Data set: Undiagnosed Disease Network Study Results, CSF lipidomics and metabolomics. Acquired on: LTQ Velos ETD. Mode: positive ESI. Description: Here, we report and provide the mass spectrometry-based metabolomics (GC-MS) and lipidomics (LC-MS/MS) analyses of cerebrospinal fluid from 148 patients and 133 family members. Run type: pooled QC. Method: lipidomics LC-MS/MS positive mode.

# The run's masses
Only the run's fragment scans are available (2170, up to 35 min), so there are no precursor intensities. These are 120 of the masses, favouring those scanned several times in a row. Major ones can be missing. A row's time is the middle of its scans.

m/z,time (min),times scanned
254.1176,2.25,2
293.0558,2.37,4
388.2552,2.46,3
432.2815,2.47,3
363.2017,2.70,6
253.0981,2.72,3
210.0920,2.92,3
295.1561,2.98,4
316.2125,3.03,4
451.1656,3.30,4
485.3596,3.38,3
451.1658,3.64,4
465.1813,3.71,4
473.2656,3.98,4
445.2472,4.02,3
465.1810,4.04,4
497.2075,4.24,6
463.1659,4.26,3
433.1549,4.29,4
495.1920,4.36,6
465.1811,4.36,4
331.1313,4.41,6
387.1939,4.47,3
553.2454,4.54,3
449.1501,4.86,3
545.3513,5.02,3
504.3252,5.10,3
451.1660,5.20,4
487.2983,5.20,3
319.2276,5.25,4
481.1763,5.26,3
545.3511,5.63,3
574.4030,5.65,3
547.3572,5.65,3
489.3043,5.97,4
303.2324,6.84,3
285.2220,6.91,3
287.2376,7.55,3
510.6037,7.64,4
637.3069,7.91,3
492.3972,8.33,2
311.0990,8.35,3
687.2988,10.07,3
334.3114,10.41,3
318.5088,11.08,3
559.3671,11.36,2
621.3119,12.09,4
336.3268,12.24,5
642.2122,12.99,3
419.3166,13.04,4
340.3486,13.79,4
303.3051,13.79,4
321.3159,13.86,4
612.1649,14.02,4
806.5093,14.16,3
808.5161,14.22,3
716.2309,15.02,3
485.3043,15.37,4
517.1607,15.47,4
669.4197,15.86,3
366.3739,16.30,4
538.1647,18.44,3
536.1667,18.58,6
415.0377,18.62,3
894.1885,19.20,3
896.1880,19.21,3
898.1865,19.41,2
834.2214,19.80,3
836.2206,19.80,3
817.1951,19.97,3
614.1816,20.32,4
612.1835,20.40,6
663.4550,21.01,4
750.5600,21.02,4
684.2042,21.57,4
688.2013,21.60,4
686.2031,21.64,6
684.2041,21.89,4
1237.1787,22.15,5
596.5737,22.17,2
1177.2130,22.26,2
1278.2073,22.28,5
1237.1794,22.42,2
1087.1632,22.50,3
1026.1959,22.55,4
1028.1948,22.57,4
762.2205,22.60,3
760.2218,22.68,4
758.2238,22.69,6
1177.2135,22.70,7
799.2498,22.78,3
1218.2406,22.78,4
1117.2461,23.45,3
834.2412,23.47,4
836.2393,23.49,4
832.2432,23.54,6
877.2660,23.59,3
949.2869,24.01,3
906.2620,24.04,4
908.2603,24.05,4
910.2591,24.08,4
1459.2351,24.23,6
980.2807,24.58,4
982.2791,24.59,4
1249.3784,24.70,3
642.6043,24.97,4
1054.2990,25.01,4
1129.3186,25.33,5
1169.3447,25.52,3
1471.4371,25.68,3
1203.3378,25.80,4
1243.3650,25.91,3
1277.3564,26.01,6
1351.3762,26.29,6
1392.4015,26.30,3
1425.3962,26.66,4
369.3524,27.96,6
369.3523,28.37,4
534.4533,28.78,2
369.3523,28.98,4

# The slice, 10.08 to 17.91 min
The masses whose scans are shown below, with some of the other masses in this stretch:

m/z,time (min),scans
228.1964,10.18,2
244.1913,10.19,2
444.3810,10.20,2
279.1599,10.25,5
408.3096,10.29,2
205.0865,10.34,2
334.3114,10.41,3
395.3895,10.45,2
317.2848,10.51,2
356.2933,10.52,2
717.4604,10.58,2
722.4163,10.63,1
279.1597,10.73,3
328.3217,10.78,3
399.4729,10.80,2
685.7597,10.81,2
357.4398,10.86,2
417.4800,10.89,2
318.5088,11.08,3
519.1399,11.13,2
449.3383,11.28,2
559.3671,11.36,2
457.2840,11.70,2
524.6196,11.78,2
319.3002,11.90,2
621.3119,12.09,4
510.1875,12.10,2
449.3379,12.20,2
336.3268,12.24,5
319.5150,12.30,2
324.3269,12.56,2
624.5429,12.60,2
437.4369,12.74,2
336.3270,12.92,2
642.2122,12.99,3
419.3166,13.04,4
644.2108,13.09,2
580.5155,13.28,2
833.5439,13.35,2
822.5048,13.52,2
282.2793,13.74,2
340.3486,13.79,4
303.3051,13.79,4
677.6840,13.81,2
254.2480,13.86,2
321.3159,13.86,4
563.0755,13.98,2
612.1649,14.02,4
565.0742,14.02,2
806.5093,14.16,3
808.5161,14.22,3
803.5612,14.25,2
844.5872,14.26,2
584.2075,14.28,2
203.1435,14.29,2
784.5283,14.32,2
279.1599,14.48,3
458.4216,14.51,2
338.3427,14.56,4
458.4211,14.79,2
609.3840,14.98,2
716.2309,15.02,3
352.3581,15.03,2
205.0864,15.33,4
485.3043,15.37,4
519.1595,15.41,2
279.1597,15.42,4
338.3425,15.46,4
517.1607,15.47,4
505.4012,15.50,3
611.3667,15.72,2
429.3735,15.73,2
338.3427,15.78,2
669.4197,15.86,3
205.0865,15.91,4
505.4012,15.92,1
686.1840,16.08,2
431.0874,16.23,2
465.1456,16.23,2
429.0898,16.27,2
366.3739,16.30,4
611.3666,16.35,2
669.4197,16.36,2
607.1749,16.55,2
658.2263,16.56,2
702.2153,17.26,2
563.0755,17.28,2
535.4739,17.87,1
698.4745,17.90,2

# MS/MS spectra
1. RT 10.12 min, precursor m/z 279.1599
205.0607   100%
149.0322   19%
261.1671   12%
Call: Composition C16H23O4+; not identified further. This scan alone may not settle the call. Much of the strong signal is not assigned to this ion.

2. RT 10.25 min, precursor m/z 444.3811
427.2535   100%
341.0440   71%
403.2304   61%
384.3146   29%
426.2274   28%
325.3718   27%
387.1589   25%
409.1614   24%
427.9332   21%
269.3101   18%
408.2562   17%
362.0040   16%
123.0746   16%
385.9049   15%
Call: Reads as siloxane background ion. This scan alone may not settle the call.

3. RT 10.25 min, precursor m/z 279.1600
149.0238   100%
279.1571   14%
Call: Tentatively Diisobutyl phthalate, CC(C)COC(=O)c1ccccc1C(=O)OCC(C)C or a related isomer (C16H22O4, [M+H]+).
Annotated peaks:
m/z 279.1571 precursor
m/z 149.0238 C8H5O3+

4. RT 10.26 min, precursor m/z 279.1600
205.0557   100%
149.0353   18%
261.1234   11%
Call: Composition C16H23O4+; not identified further. This scan alone may not settle the call. Much of the strong signal is not assigned to this ion.

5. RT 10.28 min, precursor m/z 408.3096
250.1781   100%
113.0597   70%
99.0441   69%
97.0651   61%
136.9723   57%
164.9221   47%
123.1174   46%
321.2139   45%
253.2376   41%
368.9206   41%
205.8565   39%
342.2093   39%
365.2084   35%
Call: Tentative composition C22H43NNaO4+. This scan alone may not settle the call.
Annotated peaks:
m/z 250.1781 C13H25NNaO2+
m/z 123.1174 C9H15+
m/z 113.0597 C6H9O2+
m/z 99.0441 C5H7O2+
m/z 97.0651 C6H9O+

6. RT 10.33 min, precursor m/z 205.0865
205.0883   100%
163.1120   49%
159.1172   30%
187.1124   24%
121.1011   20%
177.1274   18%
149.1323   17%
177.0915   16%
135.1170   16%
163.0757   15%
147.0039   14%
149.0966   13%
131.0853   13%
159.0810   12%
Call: Tentative composition C12H13O3+. This scan alone may not settle the call.

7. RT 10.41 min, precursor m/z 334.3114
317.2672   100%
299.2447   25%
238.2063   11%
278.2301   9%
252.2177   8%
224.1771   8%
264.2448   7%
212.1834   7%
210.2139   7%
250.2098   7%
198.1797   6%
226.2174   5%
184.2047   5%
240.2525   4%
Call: Tentative composition C22H40NO+. Much of the strong signal is not assigned to this ion.

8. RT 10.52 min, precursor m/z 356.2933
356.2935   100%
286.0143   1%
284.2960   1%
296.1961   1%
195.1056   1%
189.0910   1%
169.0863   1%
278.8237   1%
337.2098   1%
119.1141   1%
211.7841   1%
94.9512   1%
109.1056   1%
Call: Tentative composition C22H39NNaO+. This ion alone may not settle the call.

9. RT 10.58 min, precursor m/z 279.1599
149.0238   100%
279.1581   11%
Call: Likely Dibutyl phthalate, CCCCOC(=O)c1ccccc1C(=O)OCCCC or a close isomer (C16H22O4, [M+H]+).
Annotated peaks:
m/z 279.1581 precursor
m/z 149.0238 C8H5O3+

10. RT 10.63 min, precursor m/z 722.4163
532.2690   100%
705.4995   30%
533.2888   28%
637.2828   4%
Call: [M+Na]+ of C42H57N3O6; best candidate, uncertain: Antioxidant TH-1790, Cc1cc(C(C)(C)C)c(O)c(C)c1Cn1c(=O)n(Cc2c(C)cc(C(C)(C)C)c(O)c2C)c(=O)n(Cc2c(C)cc(C(C)(C)C)c(O)c2C)c1=O. Likely class: Benzene and substituted derivatives. This scan alone may not settle the call.
Chance of each structure for C42H57N3O6 [M+Na]+:
Antioxidant TH-1790, Cc1cc(C(C)(C)C)c(O)c(C)c1Cn1c(=O)n(Cc2c(C)cc(C(C)(C)C)c(O)c2C)c(=O)n(Cc2c(C)cc(C(C)(C)C)c(O)c2C)c1=O (53%)
CCc1cc(Cn2c(=O)n(Cc3cc(CC)c(O)c(C(C)(C)C)c3)c(=O)n(Cc3cc(CC)c(O)c(C(C)(C)C)c3)c2=O)cc(C(C)(C)C)c1O (3%)
CC(C)c1cc(Cn2c(=O)n(Cc3cc(C(C)C)c(O)c(C(C)C)c3)c(=O)n(Cc3cc(C(C)C)c(O)c(C(C)C)c3)c2=O)cc(C(C)C)c1O (3%)
other (41%)
Annotated peaks:
m/z 533.2888 C31H42NaO6+
m/z 532.2690 C30H39NNaO6+

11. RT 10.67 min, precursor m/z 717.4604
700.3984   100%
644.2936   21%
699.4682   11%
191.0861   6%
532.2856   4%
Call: Appears at about the same time as scan 10, and together they fit one molecule, C42H57N3O6, as [M+Na]+ there and [M+NH4]+ here. So this ion is probably C42H61N4O6+.

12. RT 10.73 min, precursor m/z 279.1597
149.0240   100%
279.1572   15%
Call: Tentatively Dibutyl phthalate, CCCCOC(=O)c1ccccc1C(=O)OCCCC or a related isomer (C16H22O4, [M+H]+).
Annotated peaks:
m/z 279.1572 precursor
m/z 149.0240 C8H5O3+

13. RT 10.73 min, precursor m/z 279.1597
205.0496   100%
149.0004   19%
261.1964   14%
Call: Composition C16H23O4+; not identified further. This scan alone may not settle the call. Much of the strong signal is not assigned to this ion.

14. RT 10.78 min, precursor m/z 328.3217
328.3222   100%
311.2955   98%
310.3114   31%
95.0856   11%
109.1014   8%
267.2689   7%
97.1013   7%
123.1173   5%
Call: Likely NAE 18:0, CCCCCCCCCCCCCCCCCC(=O)NCCO or a close isomer (C20H41NO2, [M+H]+).
Annotated peaks:
m/z 328.3222 precursor
m/z 311.2955 C20H39O2+
m/z 310.3114 C20H40NO+
m/z 267.2689 C18H35O+
m/z 123.1173 C9H15+
m/z 109.1014 C8H13+
m/z 97.1013 C7H13+
m/z 95.0856 C7H11+

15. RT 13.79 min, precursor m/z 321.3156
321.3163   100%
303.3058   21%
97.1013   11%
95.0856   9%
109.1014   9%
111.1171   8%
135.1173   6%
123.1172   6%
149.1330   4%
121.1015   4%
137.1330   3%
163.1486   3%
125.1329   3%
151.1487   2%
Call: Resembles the [M+H-H2O]+ spectrum of Lactobacillic acid (CCCCCCC1CC1CCCCCCCCCC(=O)O, m/z 279.2682); the precursor differs by +C3H6. Ion formula C22H41O+.
Annotated peaks:
m/z 321.3163 precursor
m/z 303.3058 C22H39+
m/z 163.1486 C12H19+
m/z 151.1487 C11H19+
m/z 149.1330 C11H17+
m/z 137.1330 C10H17+
m/z 135.1173 C10H15+
m/z 125.1329 C9H17+
m/z 123.1172 C9H15+
m/z 121.1015 C9H13+
m/z 111.1171 C8H15+
m/z 109.1014 C8H13+
m/z 97.1013 C7H13+
m/z 95.0856 C7H11+

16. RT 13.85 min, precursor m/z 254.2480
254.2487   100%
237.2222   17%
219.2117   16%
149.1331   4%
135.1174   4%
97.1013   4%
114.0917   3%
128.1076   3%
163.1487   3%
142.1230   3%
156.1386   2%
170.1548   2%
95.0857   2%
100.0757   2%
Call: Likely formula C16H31NO ([M+H]+, ion C16H32NO+).
Annotated peaks:
m/z 254.2487 precursor
m/z 237.2222 C16H29O+
m/z 219.2117 C16H27+
m/z 170.1548 C10H20NO+
m/z 156.1386 C9H18NO+
m/z 142.1230 C8H16NO+
m/z 135.1174 C10H15+
m/z 128.1076 C7H14NO+
m/z 114.0917 C6H12NO+
m/z 100.0757 C5H10NO+
m/z 97.1013 C7H13+
m/z 95.0857 C7H11+

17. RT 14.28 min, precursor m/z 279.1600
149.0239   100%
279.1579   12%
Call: Likely formula C16H22O4 ([M+H]+, ion C16H23O4+). Likely class: Benzene and substituted derivatives.
Annotated peaks:
m/z 279.1579 precursor
m/z 149.0239 C8H5O3+

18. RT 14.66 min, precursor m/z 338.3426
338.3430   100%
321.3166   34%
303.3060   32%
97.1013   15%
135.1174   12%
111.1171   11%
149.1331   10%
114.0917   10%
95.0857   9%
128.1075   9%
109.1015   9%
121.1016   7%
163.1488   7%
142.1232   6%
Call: FA 22:1 amide, C22H43NO, [M+H]+ (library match).
Annotated peaks:
m/z 338.3430 precursor
m/z 321.3166 C22H41O+
m/z 303.3060 C22H39+
m/z 163.1488 C12H19+
m/z 149.1331 C11H17+
m/z 142.1232 C8H16NO+
m/z 135.1174 C10H15+
m/z 128.1075 C7H14NO+
m/z 121.1016 C9H13+
m/z 114.0917 C6H12NO+
m/z 111.1171 C8H15+
m/z 109.1015 C8H13+
m/z 97.1013 C7H13+

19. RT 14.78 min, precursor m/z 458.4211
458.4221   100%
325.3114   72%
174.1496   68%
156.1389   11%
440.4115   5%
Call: Likely formula C27H55NO4 ([M+H]+, ion C27H56NO4+).
Chance of each structure for C27H55NO4 [M+H]+:
CCCCCCCCCCCCCCCCCC(=O)OC(C)CN(CC(C)O)CC(C)O (in silico) (10%)
other (90%)
Annotated peaks:
m/z 458.4221 precursor
m/z 440.4115 C27H54NO3+
m/z 325.3114 C21H41O2+
m/z 174.1496 C9H20NO2+
m/z 156.1389 C9H18NO+

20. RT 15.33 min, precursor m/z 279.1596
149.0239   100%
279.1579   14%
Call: Likely formula C16H22O4 ([M+H]+, ion C16H23O4+).
Chance of each structure for C16H22O4 [M+H]+:
Dibutyl phthalate, CCCCOC(=O)c1ccccc1C(=O)OCCCC (34%)
Diisobutyl phthalate, CC(C)COC(=O)c1ccccc1C(=O)OCC(C)C (6%)
Octyl hydrogen phthalate, CCCCCCCCOC(=O)c1ccccc1C(=O)O (6%)
other (54%)
Annotated peaks:
m/z 279.1579 precursor
m/z 149.0239 C8H5O3+

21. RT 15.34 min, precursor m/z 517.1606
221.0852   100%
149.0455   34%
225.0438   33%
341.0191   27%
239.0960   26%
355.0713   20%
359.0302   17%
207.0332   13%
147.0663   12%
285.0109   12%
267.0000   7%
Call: Reads as siloxane background ion.

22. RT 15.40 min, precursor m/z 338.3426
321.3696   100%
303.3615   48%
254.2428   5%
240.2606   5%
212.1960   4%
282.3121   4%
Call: Composition C22H44NO+; not identified further. This scan alone may not settle the call. Much of the strong signal is not assigned to this ion.

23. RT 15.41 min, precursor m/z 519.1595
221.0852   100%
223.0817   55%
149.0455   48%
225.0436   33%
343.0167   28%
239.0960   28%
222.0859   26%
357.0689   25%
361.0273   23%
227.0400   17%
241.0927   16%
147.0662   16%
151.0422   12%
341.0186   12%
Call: Reads as siloxane background ion.

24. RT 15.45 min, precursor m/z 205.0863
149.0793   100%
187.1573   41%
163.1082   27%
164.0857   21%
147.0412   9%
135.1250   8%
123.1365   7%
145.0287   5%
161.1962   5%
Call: Tentative composition C12H13O3+. This scan alone may not settle the call. Much of the strong signal is not assigned to this ion.

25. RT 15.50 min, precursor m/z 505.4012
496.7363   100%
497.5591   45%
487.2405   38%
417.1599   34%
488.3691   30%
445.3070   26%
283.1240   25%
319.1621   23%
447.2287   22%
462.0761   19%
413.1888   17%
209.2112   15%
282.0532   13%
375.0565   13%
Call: Tentative composition C30H53N2O4+. This scan alone may not settle the call. Much of the strong signal is not assigned to this ion.

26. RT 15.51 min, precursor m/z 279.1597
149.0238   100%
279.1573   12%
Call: Tentatively Dibutyl phthalate, CCCCOC(=O)c1ccccc1C(=O)OCCCC or a related isomer (C16H22O4, [M+H]+).
Annotated peaks:
m/z 279.1573 precursor
m/z 149.0238 C8H5O3+

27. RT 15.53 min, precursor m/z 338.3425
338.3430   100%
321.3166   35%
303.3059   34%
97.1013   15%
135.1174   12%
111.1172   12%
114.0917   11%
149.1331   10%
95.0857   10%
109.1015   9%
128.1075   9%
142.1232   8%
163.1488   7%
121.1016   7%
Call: C22H43NO, seen as [M+H]+: FA 22:1 amide.
Annotated peaks:
m/z 338.3430 precursor
m/z 321.3166 C22H41O+
m/z 303.3059 C22H39+
m/z 163.1488 C12H19+
m/z 149.1331 C11H17+
m/z 142.1232 C8H16NO+
m/z 135.1174 C10H15+
m/z 128.1075 C7H14NO+
m/z 121.1016 C9H13+
m/z 114.0917 C6H12NO+
m/z 111.1172 C8H15+
m/z 109.1015 C8H13+
m/z 97.1013 C7H13+

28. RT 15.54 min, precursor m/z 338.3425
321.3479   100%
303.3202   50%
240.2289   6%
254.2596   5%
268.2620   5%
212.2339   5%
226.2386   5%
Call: Composition C22H44NO+; not identified further. This scan alone may not settle the call. Much of the strong signal is not assigned to this ion.

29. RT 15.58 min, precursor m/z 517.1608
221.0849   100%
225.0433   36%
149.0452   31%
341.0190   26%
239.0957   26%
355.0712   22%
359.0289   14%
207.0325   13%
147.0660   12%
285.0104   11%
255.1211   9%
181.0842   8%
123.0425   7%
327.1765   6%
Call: Reads as siloxane background ion.

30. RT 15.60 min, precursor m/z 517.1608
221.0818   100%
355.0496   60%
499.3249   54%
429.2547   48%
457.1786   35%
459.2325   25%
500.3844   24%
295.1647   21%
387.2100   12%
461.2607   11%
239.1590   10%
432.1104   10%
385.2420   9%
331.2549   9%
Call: Reads as siloxane background ion. This scan alone may not settle the call.

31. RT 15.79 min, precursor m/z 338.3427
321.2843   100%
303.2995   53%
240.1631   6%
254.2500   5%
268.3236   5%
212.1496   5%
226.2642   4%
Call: Composition C22H44NO+; not identified further. This scan alone may not settle the call. Much of the strong signal is not assigned to this ion.

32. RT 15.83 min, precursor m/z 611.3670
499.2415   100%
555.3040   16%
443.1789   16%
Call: Tentative composition C40H52O3P+. Likely class: Benzene and substituted derivatives.
Chance of each structure for C40H51O3P [M+H]+:
CC(C)(C)c1ccc(OP(Oc2ccc(-c3ccccc3)cc2)Oc2ccc(C(C)(C)C)cc2C(C)(C)C)c(C(C)(C)C)c1 (in silico) (10%)
other (90%)
Annotated peaks:
m/z 555.3040 C36H44O3P+
m/z 499.2415 C32H36O3P+
m/z 443.1789 C28H28O3P+

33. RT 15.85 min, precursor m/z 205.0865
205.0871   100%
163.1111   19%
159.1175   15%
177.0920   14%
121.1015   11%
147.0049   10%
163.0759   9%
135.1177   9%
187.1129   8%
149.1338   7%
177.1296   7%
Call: Tentative composition C12H13O3+. This scan alone may not settle the call.

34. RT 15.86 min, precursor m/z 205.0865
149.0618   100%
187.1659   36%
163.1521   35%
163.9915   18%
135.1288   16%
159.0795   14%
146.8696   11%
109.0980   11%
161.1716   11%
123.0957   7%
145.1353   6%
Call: Composition C12H13O3+; not identified further. This scan alone may not settle the call. Much of the strong signal is not assigned to this ion.

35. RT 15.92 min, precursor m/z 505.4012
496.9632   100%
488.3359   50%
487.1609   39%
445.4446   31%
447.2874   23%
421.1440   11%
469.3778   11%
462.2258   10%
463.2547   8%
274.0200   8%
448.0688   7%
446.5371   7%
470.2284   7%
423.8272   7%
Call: Tentative composition C30H53N2O4+. This scan alone may not settle the call. Much of the strong signal is not assigned to this ion.

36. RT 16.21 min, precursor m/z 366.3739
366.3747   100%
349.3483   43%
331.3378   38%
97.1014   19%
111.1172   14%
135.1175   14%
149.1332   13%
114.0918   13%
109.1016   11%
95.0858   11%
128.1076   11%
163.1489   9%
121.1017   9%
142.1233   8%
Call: Likely formula C24H47NO ([M+H]+, ion C24H48NO+).
Annotated peaks:
m/z 366.3747 precursor
m/z 349.3483 C24H45O+
m/z 331.3378 C24H43+
m/z 163.1489 C12H19+
m/z 149.1332 C11H17+
m/z 142.1233 C8H16NO+
m/z 135.1175 C10H15+
m/z 128.1076 C7H14NO+
m/z 121.1017 C9H13+
m/z 114.0918 C6H12NO+
m/z 111.1172 C8H15+
m/z 109.1016 C8H13+
m/z 97.1014 C7H13+
m/z 95.0858 C7H11+

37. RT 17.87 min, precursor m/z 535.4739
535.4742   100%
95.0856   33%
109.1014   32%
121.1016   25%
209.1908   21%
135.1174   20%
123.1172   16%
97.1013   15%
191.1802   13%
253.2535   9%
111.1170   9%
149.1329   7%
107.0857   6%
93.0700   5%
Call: Composition C34H63O4+; not identified further. Likely class: Glycerolipids.
Annotated peaks:
m/z 535.4742 precursor
m/z 253.2535 C17H33O+
m/z 209.1908 C14H25O+
m/z 191.1802 C14H23+
m/z 149.1329 C11H17+
m/z 135.1174 C10H15+
m/z 123.1172 C9H15+
m/z 121.1016 C9H13+
m/z 111.1170 C8H15+
m/z 109.1014 C8H13+
m/z 107.0857 C8H11+
m/z 97.1013 C7H13+
m/z 95.0856 C7H11+
m/z 93.0700 C7H9+

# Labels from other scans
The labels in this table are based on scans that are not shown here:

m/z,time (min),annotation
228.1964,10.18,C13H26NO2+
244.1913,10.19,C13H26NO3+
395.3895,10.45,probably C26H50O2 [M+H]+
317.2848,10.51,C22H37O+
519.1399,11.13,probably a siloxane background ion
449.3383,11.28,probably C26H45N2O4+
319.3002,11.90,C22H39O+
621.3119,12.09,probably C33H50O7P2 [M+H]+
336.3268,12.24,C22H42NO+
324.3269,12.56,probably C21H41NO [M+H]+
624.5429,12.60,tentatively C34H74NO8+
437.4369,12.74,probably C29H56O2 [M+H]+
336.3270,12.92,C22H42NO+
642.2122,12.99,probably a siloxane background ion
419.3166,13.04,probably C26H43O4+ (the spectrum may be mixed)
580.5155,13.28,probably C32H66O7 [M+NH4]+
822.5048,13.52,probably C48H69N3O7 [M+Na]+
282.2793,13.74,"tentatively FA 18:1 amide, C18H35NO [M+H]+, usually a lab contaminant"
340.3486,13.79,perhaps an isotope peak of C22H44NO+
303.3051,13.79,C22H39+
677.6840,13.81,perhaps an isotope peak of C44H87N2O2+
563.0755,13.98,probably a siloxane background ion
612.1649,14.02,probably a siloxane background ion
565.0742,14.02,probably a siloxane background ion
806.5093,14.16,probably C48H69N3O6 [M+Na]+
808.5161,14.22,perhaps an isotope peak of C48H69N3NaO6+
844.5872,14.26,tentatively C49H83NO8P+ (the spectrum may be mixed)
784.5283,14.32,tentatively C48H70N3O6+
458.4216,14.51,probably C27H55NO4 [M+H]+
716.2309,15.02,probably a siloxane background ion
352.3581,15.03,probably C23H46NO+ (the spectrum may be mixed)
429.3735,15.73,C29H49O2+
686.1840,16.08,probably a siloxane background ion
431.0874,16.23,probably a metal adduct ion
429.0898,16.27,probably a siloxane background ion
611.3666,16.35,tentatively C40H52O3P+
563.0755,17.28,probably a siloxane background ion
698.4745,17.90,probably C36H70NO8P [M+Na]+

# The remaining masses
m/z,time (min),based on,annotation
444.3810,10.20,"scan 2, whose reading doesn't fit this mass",no label
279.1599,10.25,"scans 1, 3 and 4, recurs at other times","tentatively Diisobutyl phthalate or an isomer, C16H22O4 [M+H]+, usually a lab contaminant (perhaps background, or a peak's tail)"
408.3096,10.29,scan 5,tentatively C22H43NNaO4+
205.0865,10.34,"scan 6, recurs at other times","tentatively C12H13O3+ (perhaps background, or a peak's tail)"
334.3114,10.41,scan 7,tentatively C22H40NO+ (the spectrum may be mixed)
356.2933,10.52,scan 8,tentatively C22H39NNaO+
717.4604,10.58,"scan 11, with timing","probably [M+NH4]+ of the molecule that gives 722.4163 (tentatively Antioxidant TH-1790), usually a lab contaminant"
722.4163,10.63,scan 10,"tentatively Antioxidant TH-1790, C42H57N3O6 [M+Na]+, usually a lab contaminant"
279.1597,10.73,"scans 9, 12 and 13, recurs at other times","likely Dibutyl phthalate or an isomer, C16H22O4 [M+H]+, usually a lab contaminant (perhaps background, or a peak's tail)"
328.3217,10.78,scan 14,"likely NAE 18:0 or an isomer, C20H41NO2 [M+H]+"
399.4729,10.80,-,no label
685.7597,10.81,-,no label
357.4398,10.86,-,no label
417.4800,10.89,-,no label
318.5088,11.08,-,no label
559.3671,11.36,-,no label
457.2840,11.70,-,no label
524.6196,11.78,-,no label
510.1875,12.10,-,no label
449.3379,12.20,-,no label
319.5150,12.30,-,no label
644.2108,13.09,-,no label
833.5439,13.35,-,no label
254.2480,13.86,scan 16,probably C16H31NO [M+H]+
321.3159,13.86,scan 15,C22H41O+
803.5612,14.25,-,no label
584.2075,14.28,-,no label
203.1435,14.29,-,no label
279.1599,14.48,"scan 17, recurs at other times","probably C16H22O4 [M+H]+ (perhaps background, or a peak's tail)"
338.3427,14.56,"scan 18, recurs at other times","putatively FA 22:1 amide, C22H43NO [M+H]+, usually a lab contaminant (perhaps background, or a peak's tail)"
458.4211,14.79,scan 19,probably C27H55NO4 [M+H]+
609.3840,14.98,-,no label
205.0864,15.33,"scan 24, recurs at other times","tentatively C12H13O3+ (the spectrum may be mixed) (perhaps background, or a peak's tail)"
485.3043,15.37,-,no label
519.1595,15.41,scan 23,probably a siloxane background ion
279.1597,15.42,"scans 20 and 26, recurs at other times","tentatively Dibutyl phthalate or an isomer, C16H22O4 [M+H]+, usually a lab contaminant (perhaps background, or a peak's tail)"
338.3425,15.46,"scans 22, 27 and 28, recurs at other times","putatively FA 22:1 amide, C22H43NO [M+H]+, usually a lab contaminant (perhaps background, or a peak's tail)"
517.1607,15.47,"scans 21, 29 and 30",probably a siloxane background ion
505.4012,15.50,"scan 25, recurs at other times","tentatively C30H53N2O4+ (the spectrum may be mixed) (perhaps background, or a peak's tail)"
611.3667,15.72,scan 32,tentatively C40H52O3P+
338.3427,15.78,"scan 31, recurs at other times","probably C22H44NO+ (the spectrum may be mixed) (perhaps background, or a peak's tail)"
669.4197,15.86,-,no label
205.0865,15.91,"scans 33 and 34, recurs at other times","tentatively C12H13O3+ (perhaps background, or a peak's tail)"
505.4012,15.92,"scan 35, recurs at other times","tentatively C30H53N2O4+ (the spectrum may be mixed) (perhaps background, or a peak's tail)"
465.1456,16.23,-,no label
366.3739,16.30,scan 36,probably C24H47NO [M+H]+
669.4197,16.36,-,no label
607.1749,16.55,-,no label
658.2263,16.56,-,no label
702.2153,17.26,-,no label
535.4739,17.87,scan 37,C34H63O4+

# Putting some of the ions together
- At 10.63 min, 2 masses probably come from one molecule, tentatively Antioxidant TH-1790 (C42H57N3O6), usually a lab contaminant: 722.4163 [M+Na]+ and 717.4604 [M+NH4]+.